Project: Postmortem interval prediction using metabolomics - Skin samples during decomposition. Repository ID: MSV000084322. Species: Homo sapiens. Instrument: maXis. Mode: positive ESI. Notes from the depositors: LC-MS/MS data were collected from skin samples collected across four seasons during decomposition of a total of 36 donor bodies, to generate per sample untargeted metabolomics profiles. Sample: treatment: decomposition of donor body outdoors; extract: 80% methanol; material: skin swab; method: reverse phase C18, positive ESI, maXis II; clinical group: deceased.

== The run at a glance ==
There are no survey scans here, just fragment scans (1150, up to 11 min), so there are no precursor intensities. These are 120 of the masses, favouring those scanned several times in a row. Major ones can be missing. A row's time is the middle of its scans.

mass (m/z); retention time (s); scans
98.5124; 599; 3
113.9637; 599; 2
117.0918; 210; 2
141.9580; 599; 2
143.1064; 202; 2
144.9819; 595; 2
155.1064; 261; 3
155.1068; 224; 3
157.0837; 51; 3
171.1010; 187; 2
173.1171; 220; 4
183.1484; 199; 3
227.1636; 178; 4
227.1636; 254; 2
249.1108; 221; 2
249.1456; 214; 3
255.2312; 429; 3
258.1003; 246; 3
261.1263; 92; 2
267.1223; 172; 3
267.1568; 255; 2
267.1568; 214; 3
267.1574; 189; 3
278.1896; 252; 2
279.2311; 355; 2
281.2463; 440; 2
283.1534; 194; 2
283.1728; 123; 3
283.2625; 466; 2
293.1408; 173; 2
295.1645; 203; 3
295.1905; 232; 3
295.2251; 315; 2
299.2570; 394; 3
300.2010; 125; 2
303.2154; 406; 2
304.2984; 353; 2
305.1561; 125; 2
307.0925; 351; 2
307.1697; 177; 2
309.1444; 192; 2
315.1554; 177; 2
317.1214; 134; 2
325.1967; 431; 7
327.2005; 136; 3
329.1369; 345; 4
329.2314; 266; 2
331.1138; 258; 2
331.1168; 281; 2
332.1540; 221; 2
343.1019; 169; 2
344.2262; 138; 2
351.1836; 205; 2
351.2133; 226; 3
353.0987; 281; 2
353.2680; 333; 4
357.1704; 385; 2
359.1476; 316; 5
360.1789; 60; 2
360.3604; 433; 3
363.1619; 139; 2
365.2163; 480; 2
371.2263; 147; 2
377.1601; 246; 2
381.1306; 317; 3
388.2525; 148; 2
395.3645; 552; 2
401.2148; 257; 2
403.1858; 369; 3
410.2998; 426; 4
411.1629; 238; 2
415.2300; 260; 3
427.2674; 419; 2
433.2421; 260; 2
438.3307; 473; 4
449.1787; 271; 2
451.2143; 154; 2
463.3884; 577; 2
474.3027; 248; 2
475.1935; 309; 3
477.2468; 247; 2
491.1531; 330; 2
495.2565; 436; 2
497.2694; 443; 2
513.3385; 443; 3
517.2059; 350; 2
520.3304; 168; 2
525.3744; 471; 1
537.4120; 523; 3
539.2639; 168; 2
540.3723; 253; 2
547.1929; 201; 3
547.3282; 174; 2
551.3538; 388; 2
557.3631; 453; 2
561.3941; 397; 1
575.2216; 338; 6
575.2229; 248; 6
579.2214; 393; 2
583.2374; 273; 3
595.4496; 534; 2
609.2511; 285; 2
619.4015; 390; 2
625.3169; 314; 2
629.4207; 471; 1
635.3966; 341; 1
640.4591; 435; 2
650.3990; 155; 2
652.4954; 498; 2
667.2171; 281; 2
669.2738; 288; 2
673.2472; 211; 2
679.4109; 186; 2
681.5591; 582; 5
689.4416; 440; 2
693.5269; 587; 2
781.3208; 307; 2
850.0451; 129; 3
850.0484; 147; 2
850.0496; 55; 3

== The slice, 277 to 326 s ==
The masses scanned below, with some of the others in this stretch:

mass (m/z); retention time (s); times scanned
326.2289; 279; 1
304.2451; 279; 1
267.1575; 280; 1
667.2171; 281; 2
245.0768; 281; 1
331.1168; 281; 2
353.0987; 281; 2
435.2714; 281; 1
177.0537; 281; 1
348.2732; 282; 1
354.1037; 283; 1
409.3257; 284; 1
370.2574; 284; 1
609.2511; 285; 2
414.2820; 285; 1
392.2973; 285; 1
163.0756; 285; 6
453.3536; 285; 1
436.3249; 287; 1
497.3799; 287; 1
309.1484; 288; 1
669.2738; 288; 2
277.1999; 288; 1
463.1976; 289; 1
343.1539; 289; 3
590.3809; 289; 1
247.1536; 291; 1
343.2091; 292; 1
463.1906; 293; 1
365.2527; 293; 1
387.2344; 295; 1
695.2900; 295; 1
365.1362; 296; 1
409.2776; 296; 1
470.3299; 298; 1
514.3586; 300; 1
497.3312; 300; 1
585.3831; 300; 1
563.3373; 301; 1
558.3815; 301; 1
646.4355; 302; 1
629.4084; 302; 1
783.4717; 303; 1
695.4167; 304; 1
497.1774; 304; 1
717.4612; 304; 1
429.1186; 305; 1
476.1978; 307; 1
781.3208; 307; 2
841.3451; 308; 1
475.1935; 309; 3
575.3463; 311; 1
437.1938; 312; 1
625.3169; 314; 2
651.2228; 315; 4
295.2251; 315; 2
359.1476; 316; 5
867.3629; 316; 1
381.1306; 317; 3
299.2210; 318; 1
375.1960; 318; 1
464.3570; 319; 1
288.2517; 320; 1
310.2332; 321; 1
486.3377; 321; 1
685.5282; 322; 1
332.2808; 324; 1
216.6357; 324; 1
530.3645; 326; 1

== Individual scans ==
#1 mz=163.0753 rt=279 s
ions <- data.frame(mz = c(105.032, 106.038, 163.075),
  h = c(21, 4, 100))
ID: The ion is C10H11O2+. (p = 1.00).
Peaks:
  m/z 105.032 C7H5O+
  m/z 163.075 C10H11O2+ (precursor)
Structure candidates for C10H10O2 [M+H]+, most likely first:
  Benzoylacetone, CC(=O)CC(=O)c1ccccc1, p=0.28
  Allyl benzoate, C=CCOC(=O)c1ccccc1, p=0.18
  other, p=0.54

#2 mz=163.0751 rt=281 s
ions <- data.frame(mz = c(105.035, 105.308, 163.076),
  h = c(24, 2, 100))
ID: The ion is C10H11O2+. A better scan would help confirm this. (p = 0.98).
Peaks:
  m/z 105.035 C7H5O+
  m/z 163.076 C10H11O2+ (precursor)
Structure candidates for C10H10O2 [M+H]+, most likely first:
  Benzoylacetone, CC(=O)CC(=O)c1ccccc1, p=0.37
  Allyl benzoate, C=CCOC(=O)c1ccccc1, p=0.16
  other, p=0.47

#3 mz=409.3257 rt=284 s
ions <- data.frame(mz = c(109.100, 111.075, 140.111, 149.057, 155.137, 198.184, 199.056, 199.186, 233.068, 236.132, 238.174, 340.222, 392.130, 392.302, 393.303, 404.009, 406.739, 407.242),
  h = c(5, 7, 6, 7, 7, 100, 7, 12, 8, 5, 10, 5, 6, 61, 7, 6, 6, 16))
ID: Ion formula probably C20H45N2O6+. This ion alone may not settle the call. (p = 0.73).
Peaks:
  m/z 109.100 C8H13+
  m/z 149.057 C4H9N2O4+
  m/z 198.184 C12H24NO+
  m/z 392.302 C20H42NO6+

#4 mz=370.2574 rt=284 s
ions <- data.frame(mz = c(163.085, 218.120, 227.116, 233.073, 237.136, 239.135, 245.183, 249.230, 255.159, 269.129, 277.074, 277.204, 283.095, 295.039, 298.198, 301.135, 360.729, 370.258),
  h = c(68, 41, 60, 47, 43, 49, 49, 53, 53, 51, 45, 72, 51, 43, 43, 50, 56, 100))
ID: The ion is C18H37NNaO5+. This ion alone may not settle the call.

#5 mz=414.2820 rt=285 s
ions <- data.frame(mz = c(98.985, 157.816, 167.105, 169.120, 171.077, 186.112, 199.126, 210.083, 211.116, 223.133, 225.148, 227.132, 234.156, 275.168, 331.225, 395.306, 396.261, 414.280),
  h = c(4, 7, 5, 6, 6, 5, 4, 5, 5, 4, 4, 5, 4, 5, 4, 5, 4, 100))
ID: Ion formula probably C20H41NNaO6+. This ion alone may not settle the call.

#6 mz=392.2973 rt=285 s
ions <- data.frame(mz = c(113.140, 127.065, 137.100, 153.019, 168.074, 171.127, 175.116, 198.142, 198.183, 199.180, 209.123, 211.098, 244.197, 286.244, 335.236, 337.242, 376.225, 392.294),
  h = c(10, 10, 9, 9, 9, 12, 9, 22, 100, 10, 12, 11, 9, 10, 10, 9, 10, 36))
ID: C20H42NO6+; most likely C20H41NO6 as [M+H]+. No structure assigned. A better scan would help confirm this. (p = 0.75).
Peaks:
  m/z 198.183 C12H24NO+
  m/z 211.098 C11H15O4+
Structure candidates for C20H41NO6 [M+H]+, most likely first:
  CCCCCCCCCC(=O)NCCOCCOCCOCCOCCO (in silico), p=0.16
  other, p=0.84

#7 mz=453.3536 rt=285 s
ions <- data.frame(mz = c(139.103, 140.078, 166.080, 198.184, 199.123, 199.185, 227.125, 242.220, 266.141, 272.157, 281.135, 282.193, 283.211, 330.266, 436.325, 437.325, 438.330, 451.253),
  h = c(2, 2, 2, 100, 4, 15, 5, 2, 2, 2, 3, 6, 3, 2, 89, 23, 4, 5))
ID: Ion formula probably C22H49N2O7+. This ion alone may not settle the call. (p = 0.83).
Peaks:
  m/z 198.184 C12H24NO+
  m/z 282.193 C12H28NO6+
  m/z 436.325 C22H46NO7+
  m/z 437.325 C21H45N2O7+

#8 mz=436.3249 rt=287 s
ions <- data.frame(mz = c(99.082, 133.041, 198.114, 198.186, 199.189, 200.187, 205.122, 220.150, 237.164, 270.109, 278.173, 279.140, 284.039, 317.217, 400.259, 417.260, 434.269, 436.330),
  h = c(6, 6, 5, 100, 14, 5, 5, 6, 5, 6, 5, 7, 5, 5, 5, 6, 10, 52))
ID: C22H46NO7+; most likely C22H45NO7 as [M+H]+. No structure assigned. A better scan would help confirm this. (p = 0.90).
Peaks:
  m/z 198.114 C10H16NO3+
  m/z 198.186 C12H24NO+
  m/z 205.122 C13H17O2+
  m/z 237.164 C18H21+
  m/z 436.330 C22H46NO7+ (precursor)
Structure candidates for C22H45NO7 [M+H]+, most likely first:
  CCCCCCCCCC(=O)NCCOCCOCCOCCOCCOCCO (in silico), p=0.21
  other, p=0.79

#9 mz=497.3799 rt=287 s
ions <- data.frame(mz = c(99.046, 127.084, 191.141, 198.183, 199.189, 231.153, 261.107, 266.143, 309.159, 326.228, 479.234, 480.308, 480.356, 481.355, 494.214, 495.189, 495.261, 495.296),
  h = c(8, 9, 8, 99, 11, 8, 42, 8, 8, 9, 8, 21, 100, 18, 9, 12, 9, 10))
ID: Losses from the precursor: NH3 to 480.356. By mass alone: 99.046 C5H7O2+.

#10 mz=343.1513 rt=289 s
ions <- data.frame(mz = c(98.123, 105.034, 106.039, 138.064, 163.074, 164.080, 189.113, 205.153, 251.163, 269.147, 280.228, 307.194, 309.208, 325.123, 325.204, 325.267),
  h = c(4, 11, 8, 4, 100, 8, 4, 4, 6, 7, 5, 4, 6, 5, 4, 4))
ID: Tentatively Di(propylene glycol) dibenzoate, CC(COCC(C)OC(=O)c1ccccc1)OC(=O)c1ccccc1 (C20H22O5, [M+H]+). A better scan would help confirm this. (p = 0.50).
Peaks:
  m/z 105.034 C7H5O+
  m/z 163.074 C10H11O2+
  m/z 189.113 C9H17O4+
Structure candidates for C20H22O5 [M+H]+, most likely first:
  Di(propylene glycol) dibenzoate, CC(COCC(C)OC(=O)c1ccccc1)OC(=O)c1ccccc1, p=0.50
  2-(2-benzoyloxypropoxy)propyl benzoate, CC(COC(=O)c1ccccc1)OCC(C)OC(=O)c1ccccc1, p=0.07
  3-(3-benzoyloxypropoxy)propyl benzoate, O=C(OCCCOCCCOC(=O)c1ccccc1)c1ccccc1, p=0.05
  other, p=0.38

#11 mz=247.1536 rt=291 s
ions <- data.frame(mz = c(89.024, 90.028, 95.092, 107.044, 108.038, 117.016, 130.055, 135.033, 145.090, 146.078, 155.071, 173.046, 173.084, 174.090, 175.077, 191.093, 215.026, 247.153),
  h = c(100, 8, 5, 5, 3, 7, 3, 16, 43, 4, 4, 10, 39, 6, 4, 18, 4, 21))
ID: C12H23O5+; most likely C12H22O5 as [M+H]+. No structure assigned. A better scan would help confirm this. (p = 0.93).
Peaks:
  m/z 89.024 C3H5O3+
  m/z 191.093 C8H15O5+
  m/z 247.153 C12H23O5+ (precursor)
Structure candidates for C12H22O5 [M+H]+, most likely first:
  dibutyl (s)-malate, CCCCOC(=O)CC(O)C(=O)OCCCC, p=0.17
  butyl 2-(2-butoxy-2-oxoethoxy)acetate, CCCCOC(=O)COCC(=O)OCCCC, p=0.05
  other, p=0.78

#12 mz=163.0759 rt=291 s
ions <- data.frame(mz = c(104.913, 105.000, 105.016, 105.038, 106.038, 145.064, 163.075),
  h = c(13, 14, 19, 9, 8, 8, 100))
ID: The ion is C10H11O2+. A better scan would help confirm this.

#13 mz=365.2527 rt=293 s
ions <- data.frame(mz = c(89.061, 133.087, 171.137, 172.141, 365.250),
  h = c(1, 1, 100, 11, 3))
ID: Ion formula probably C18H37O7+. This ion alone may not settle the call. (p = 0.69).
Peaks:
  m/z 171.137 C10H19O2+
  m/z 365.250 C18H37O7+ (precursor)

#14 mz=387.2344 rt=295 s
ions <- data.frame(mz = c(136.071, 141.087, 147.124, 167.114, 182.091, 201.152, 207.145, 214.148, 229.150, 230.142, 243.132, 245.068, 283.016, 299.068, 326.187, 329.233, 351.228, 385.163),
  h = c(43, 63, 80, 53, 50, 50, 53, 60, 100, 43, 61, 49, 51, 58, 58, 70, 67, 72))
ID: Ion formula probably C18H36NaO7+. This ion alone may not settle the call. Some main peaks are unassigned, so the spectrum may be mixed.

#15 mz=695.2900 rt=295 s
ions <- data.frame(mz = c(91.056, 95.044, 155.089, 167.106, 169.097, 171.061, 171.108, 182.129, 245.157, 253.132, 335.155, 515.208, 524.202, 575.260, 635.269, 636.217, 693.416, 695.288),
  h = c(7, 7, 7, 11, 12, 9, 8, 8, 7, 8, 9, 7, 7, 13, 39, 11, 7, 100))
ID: Losses from the precursor: C3H9N to 636.217, C2H4O2 to 635.269.

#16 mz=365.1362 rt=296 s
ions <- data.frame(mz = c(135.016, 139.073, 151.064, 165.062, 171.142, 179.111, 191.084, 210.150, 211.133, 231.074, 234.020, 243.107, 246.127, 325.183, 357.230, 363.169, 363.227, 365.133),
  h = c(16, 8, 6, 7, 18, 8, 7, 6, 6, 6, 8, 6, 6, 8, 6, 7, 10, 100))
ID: The ion is C20H22NaO5+. This ion alone may not settle the call.

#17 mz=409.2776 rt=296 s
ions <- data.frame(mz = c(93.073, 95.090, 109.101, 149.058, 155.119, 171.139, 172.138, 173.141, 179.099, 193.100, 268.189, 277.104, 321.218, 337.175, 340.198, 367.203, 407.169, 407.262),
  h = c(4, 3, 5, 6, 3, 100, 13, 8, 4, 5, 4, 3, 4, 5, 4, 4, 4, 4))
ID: C20H41O8+; most likely C20H40O8 as [M+H]+. No structure assigned. A better scan would help confirm this. (p = 0.92).
Peaks:
  m/z 109.101 C8H13+
  m/z 171.139 C10H19O2+
  m/z 193.100 C15H13+
Structure candidates for C20H40O8 [M+H]+, most likely first:
  CCCCCCCC(=O)OCCOCCOCCOCCOCCOCCO, p=0.42
  other, p=0.58

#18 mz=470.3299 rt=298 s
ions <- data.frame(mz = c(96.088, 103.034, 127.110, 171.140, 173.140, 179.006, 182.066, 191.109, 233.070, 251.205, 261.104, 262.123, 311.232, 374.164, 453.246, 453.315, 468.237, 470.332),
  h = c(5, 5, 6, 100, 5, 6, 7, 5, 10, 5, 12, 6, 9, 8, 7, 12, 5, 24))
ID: C22H48NO9+; most likely C22H44O9 as [M+NH4]+. No structure assigned. A better scan would help confirm this. (p = 0.92).
Peaks:
  m/z 127.110 C8H15O+
  m/z 171.140 C10H19O2+
  m/z 182.066 C5H12NO6+
  m/z 191.109 C12H15O2+
  m/z 470.332 C22H48NO9+ (precursor)
Structure candidates for C22H44O9 [M+NH4]+, most likely first:
  CCCCCCCC(=O)OCCOCCOCCOCCOCCOCCOCCO, p=0.44
  CCCCC(CC)C(=O)OCCOCCOCCOCCOCCOCCOCCO, p=0.22
  other, p=0.34

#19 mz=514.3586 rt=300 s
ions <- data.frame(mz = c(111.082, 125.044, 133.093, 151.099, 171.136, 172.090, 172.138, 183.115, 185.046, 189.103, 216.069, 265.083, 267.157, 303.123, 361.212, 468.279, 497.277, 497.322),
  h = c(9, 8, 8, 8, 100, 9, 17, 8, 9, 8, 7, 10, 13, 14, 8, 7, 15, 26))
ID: C24H52NO10+; most likely C24H48O10 as [M+NH4]+. No structure assigned. A better scan would help confirm this. (p = 0.92).
Peaks:
  m/z 111.082 C7H11O+
  m/z 125.044 C3H9O5+
  m/z 171.136 C10H19O2+
  m/z 183.115 C14H15+
  m/z 185.046 C8H9O5+
  m/z 216.069 C5H14NO8+
  m/z 267.157 C15H23O4+
Structure candidates for C24H48O10 [M+NH4]+, most likely first:
  CCCCCCCC(=O)OCCOCCOCCOCCOCCOCCOCCOCCO, p=0.38
  CCCCC(CC)C(=O)OCCOCCOCCOCCOCCOCCOCCOCCO, p=0.21
  other, p=0.41

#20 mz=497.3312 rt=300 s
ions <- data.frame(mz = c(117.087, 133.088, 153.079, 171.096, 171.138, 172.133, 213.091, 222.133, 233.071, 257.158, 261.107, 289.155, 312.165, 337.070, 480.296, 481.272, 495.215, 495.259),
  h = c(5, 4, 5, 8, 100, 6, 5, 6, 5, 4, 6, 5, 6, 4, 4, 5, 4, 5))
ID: Elutes with scan 19, and the two masses fit one molecule, C24H48O10, as [M+NH4]+ there and [M+H]+ here. That would make the ion C24H49O10+.
Peaks:
  m/z 171.138 C10H19O2+
  m/z 213.091 C14H13O2+

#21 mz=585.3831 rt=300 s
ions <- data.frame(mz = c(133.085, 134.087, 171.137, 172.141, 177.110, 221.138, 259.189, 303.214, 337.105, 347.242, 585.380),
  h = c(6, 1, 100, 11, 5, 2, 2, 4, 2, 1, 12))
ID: Tentatively CCCCCCCC(=O)OCCOCCOCCOCCOCCOCCOCCOCCOCCOCCO (C28H56O12, [M+H]+). (p = 0.55).
Peaks:
  m/z 133.085 C6H13O3+
  m/z 171.137 C10H19O2+
  m/z 585.380 C28H57O12+ (precursor)
Structure candidates for C28H56O12 [M+H]+, most likely first:
  CCCCCCCC(=O)OCCOCCOCCOCCOCCOCCOCCOCCOCCOCCO, p=0.55
  CCCCC(CC)C(=O)OCCOCCOCCOCCOCCOCCOCCOCCOCCOCCO, p=0.11
  other, p=0.34

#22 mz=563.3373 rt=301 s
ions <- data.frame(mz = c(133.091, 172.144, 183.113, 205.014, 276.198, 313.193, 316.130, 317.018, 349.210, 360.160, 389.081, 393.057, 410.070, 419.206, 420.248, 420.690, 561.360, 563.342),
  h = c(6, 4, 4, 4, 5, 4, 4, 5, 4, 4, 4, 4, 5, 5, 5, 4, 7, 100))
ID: The ion is C26H52NaO11+. This ion alone may not settle the call.

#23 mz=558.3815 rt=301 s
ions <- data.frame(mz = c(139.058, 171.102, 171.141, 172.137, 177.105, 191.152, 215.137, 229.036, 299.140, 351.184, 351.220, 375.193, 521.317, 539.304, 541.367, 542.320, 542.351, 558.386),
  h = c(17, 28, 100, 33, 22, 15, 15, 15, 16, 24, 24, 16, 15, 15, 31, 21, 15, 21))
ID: Ion formula probably C26H56NO11+. This ion alone may not settle the call. Some main peaks are unassigned, so the spectrum may be mixed.

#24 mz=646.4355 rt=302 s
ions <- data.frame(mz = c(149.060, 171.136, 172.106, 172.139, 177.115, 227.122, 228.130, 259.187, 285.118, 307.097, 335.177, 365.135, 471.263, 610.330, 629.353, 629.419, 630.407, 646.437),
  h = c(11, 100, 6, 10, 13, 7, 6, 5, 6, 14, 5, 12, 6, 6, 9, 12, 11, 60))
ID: C30H64NO13+; most likely C30H60O13 as [M+NH4]+. No structure assigned. A better scan would help confirm this. (p = 0.92).
Peaks:
  m/z 149.060 C9H9O2+
  m/z 171.136 C10H19O2+
  m/z 285.118 C10H21O9+
  m/z 630.407 C29H60NO13+
  m/z 646.437 C30H64NO13+ (precursor)
Structure candidates for C30H60O13 [M+NH4]+, most likely first:
  CCCCCCCC(=O)OCCOCCOCCOCCOCCOCCOCCOCCOCCOCCOCCO, p=0.42
  CCCCC(CC)C(=O)OCCOCCOCCOCCOCCOCCOCCOCCOCCOCCOCCO, p=0.10
  other, p=0.48

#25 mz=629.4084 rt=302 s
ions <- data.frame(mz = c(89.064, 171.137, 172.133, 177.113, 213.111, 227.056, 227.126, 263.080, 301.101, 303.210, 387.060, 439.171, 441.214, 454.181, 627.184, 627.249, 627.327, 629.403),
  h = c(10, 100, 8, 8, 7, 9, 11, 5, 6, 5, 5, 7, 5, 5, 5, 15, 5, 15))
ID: Appears at about the same time as scan 24, and the two masses fit one molecule, C30H60O13, as [M+NH4]+ there and [M+H]+ here. So this ion is probably C30H61O13+.
Peaks:
  m/z 171.137 C10H19O2+
  m/z 177.113 C8H17O4+
  m/z 213.111 C11H17O4+
  m/z 227.056 C10H11O6+
  m/z 227.126 C12H19O4+
  m/z 303.210 C23H27+
Structure candidates for C30H60O13 [M+H]+, most likely first:
  CCCCC(CC)C(=O)OCCOCCOCCOCCOCCOCCOCCOCCOCCOCCOCCO, p=0.14
  CCCCCCCC(=O)OCCOCCOCCOCCOCCOCCOCCOCCOCCOCCOCCO, p=0.09
  other, p=0.77

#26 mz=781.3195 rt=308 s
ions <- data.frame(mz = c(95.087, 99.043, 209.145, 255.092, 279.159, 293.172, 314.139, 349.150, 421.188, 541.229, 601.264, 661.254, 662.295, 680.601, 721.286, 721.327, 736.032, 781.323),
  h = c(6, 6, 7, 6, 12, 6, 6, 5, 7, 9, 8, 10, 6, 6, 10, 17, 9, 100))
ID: Losses from the precursor: C6H12O6 to 601.264.

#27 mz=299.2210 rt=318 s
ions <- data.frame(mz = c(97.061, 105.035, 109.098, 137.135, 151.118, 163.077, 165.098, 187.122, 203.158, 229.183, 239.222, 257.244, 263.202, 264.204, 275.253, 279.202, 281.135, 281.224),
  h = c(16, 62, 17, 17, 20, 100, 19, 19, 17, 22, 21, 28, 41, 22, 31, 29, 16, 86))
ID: Losses from the precursor: 2 H2O to 263.202.

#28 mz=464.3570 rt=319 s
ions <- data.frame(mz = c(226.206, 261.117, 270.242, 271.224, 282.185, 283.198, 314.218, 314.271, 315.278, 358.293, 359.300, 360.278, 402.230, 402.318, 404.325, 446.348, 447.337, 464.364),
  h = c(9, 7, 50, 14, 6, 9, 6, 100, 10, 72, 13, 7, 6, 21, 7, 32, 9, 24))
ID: Tentatively CCCCCCCCCCCC(=O)NCCOCCOCCOCCOCCOCCO or a related isomer (C24H49NO7, [M+H]+). A better scan would help confirm this. (p = 0.69).
Peaks:
  m/z 270.242 C16H32NO2+
  m/z 314.271 C18H36NO3+
  m/z 358.293 C20H40NO4+
  m/z 360.278 C19H38NO5+
  m/z 402.318 C22H44NO5+
  m/z 446.348 C24H48NO6+
  m/z 464.364 C24H50NO7+ (precursor)

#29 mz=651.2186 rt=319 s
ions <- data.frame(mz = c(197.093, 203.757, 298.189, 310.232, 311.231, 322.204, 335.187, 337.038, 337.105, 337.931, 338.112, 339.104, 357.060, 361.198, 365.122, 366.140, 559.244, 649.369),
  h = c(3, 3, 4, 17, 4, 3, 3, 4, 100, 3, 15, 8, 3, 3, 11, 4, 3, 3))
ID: The ion is C36H36NaO10+. A better scan would help confirm this. (p = 0.95)

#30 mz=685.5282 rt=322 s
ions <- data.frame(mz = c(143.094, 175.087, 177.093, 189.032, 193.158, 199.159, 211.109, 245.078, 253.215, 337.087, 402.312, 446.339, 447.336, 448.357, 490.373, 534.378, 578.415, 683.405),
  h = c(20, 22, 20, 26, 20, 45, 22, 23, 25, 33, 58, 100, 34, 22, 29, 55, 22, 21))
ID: Ion formula probably C36H74N2NaO8+. This ion alone may not settle the call. (p = 0.54).
Peaks:
  m/z 175.087 C10H11N2O+
  m/z 177.093 C11H13O2+
  m/z 447.336 C24H47O7+
  m/z 490.373 C26H52NO7+

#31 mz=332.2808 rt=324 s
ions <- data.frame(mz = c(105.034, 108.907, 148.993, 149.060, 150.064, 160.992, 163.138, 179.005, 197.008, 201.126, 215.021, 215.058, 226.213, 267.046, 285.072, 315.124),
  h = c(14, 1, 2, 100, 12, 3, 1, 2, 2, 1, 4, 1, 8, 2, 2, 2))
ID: Candidate ion formulas, none certain: C18H38NO4+, score 0.09.

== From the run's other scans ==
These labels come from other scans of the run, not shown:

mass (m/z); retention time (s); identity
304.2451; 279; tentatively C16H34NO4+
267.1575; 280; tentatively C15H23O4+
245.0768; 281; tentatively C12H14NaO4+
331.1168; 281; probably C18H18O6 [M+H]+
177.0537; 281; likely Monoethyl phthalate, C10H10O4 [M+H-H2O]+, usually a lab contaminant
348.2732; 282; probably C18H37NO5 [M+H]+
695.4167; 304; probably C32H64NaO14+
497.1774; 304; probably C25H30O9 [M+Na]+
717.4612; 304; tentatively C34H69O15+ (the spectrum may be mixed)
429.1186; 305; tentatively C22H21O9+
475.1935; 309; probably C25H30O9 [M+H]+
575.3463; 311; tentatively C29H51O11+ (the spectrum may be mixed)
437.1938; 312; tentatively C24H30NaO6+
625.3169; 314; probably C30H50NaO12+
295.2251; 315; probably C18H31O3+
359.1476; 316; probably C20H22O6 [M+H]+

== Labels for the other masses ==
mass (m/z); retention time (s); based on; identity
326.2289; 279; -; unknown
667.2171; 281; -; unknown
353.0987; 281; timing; probably [M+Na]+ of the molecule that gives 331.1168 (C18H18O6)
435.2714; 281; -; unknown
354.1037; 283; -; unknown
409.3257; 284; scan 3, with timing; probably [M+NH4]+ of the molecule that gives 392.2973 (C20H41NO6)
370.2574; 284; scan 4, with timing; probably [M+Na]+ of the molecule that gives 348.2732 (C18H37NO5)
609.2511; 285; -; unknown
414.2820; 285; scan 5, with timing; probably [M+Na]+ of the molecule that gives 392.2973 (C20H41NO6)
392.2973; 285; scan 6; probably C20H41NO6 [M+H]+
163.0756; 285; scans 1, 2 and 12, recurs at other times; C10H11O2+ (perhaps background, or a peak's tail)
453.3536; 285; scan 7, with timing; probably [M+NH4]+ of the molecule that gives 436.3249 (C22H45NO7)
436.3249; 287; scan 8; probably C22H45NO7 [M+H]+
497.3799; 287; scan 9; unknown
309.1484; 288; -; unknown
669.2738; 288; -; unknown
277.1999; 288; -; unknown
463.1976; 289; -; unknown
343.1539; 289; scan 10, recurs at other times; tentatively Di(propylene glycol) dibenzoate, C20H22O5 [M+H]+, usually a lab contaminant (perhaps background, or a peak's tail)
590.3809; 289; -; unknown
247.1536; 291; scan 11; probably C12H22O5 [M+H]+
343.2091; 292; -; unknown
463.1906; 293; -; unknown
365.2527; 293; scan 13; tentatively C18H37O7+
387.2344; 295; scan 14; tentatively C18H36NaO7+ (the spectrum may be mixed)
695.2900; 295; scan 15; unknown
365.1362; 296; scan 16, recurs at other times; probably C20H22NaO5+ (perhaps background, or a peak's tail)
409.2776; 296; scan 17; probably C20H40O8 [M+H]+
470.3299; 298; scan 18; probably C22H44O9 [M+NH4]+
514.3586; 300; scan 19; probably C24H48O10 [M+NH4]+
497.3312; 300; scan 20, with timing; probably [M+H]+ of the molecule that gives 514.3586 (C24H48O10)
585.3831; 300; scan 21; tentatively CCCCCCCC(=O)OCCOCCOCCOCCOCCOCCOCCOCCOCCOCCO, C28H56O12 [M+H]+, usually a lab contaminant
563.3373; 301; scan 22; probably C26H52NaO11+
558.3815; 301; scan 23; tentatively C26H56NO11+ (the spectrum may be mixed)
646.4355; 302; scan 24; probably C30H60O13 [M+NH4]+
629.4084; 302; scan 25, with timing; probably [M+H]+ of the molecule that gives 646.4355 (C30H60O13)
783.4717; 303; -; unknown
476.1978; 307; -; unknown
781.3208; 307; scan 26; unknown
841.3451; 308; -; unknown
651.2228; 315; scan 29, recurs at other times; probably C36H36NaO10+ (perhaps background, or a peak's tail)
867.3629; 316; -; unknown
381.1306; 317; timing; probably [M+Na]+ of the molecule that gives 359.1476 (C20H22O6)
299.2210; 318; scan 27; unknown
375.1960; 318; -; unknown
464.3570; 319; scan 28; tentatively CCCCCCCCCCCC(=O)NCCOCCOCCOCCOCCOCCO or an isomer, C24H49NO7 [M+H]+, usually a lab contaminant
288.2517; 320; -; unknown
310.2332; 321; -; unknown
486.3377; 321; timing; probably [M+Na]+ of the molecule that gives 464.3570 (tentatively CCCCCCCCCCCC(=O)NCCOCCOCCOCCOCCOCCO or an isomer), usually a lab contaminant
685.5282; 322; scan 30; tentatively C36H74N2NaO8+
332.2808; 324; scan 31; unknown
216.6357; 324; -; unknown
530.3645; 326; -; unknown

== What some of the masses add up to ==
- At 281 s, 2 masses probably come from one molecule, C18H18O6: 331.1168 [M+H]+ and 353.0987 [M+Na]+.
- At 282 s, 2 masses probably come from one molecule, C18H37NO5: 348.2732 [M+H]+ and 370.2574 [M+Na]+.
- At 285 s, 3 masses probably come from one molecule, C20H41NO6: 392.2973 [M+H]+, 414.2820 [M+Na]+ and 409.3257 [M+NH4]+.
- At 287 s, 2 masses probably come from one molecule, C22H45NO7: 436.3249 [M+H]+ and 453.3536 [M+NH4]+.
- At 300 s, 2 masses probably come from one molecule, C24H48O10: 514.3586 [M+NH4]+ and 497.3312 [M+H]+.
- At 302 s, 2 masses probably come from one molecule, C30H60O13: 646.4355 [M+NH4]+ and 629.4084 [M+H]+.
- At 316 s, 2 masses probably come from one molecule, C20H22O6: 359.1476 [M+H]+ and 381.1306 [M+Na]+.
- At 319 s, 2 masses probably come from one molecule, tentatively CCCCCCCCCCCC(=O)NCCOCCOCCOCCOCCOCCO or an isomer (C24H49NO7), usually a lab contaminant: 464.3570 [M+H]+ and 486.3377 [M+Na]+.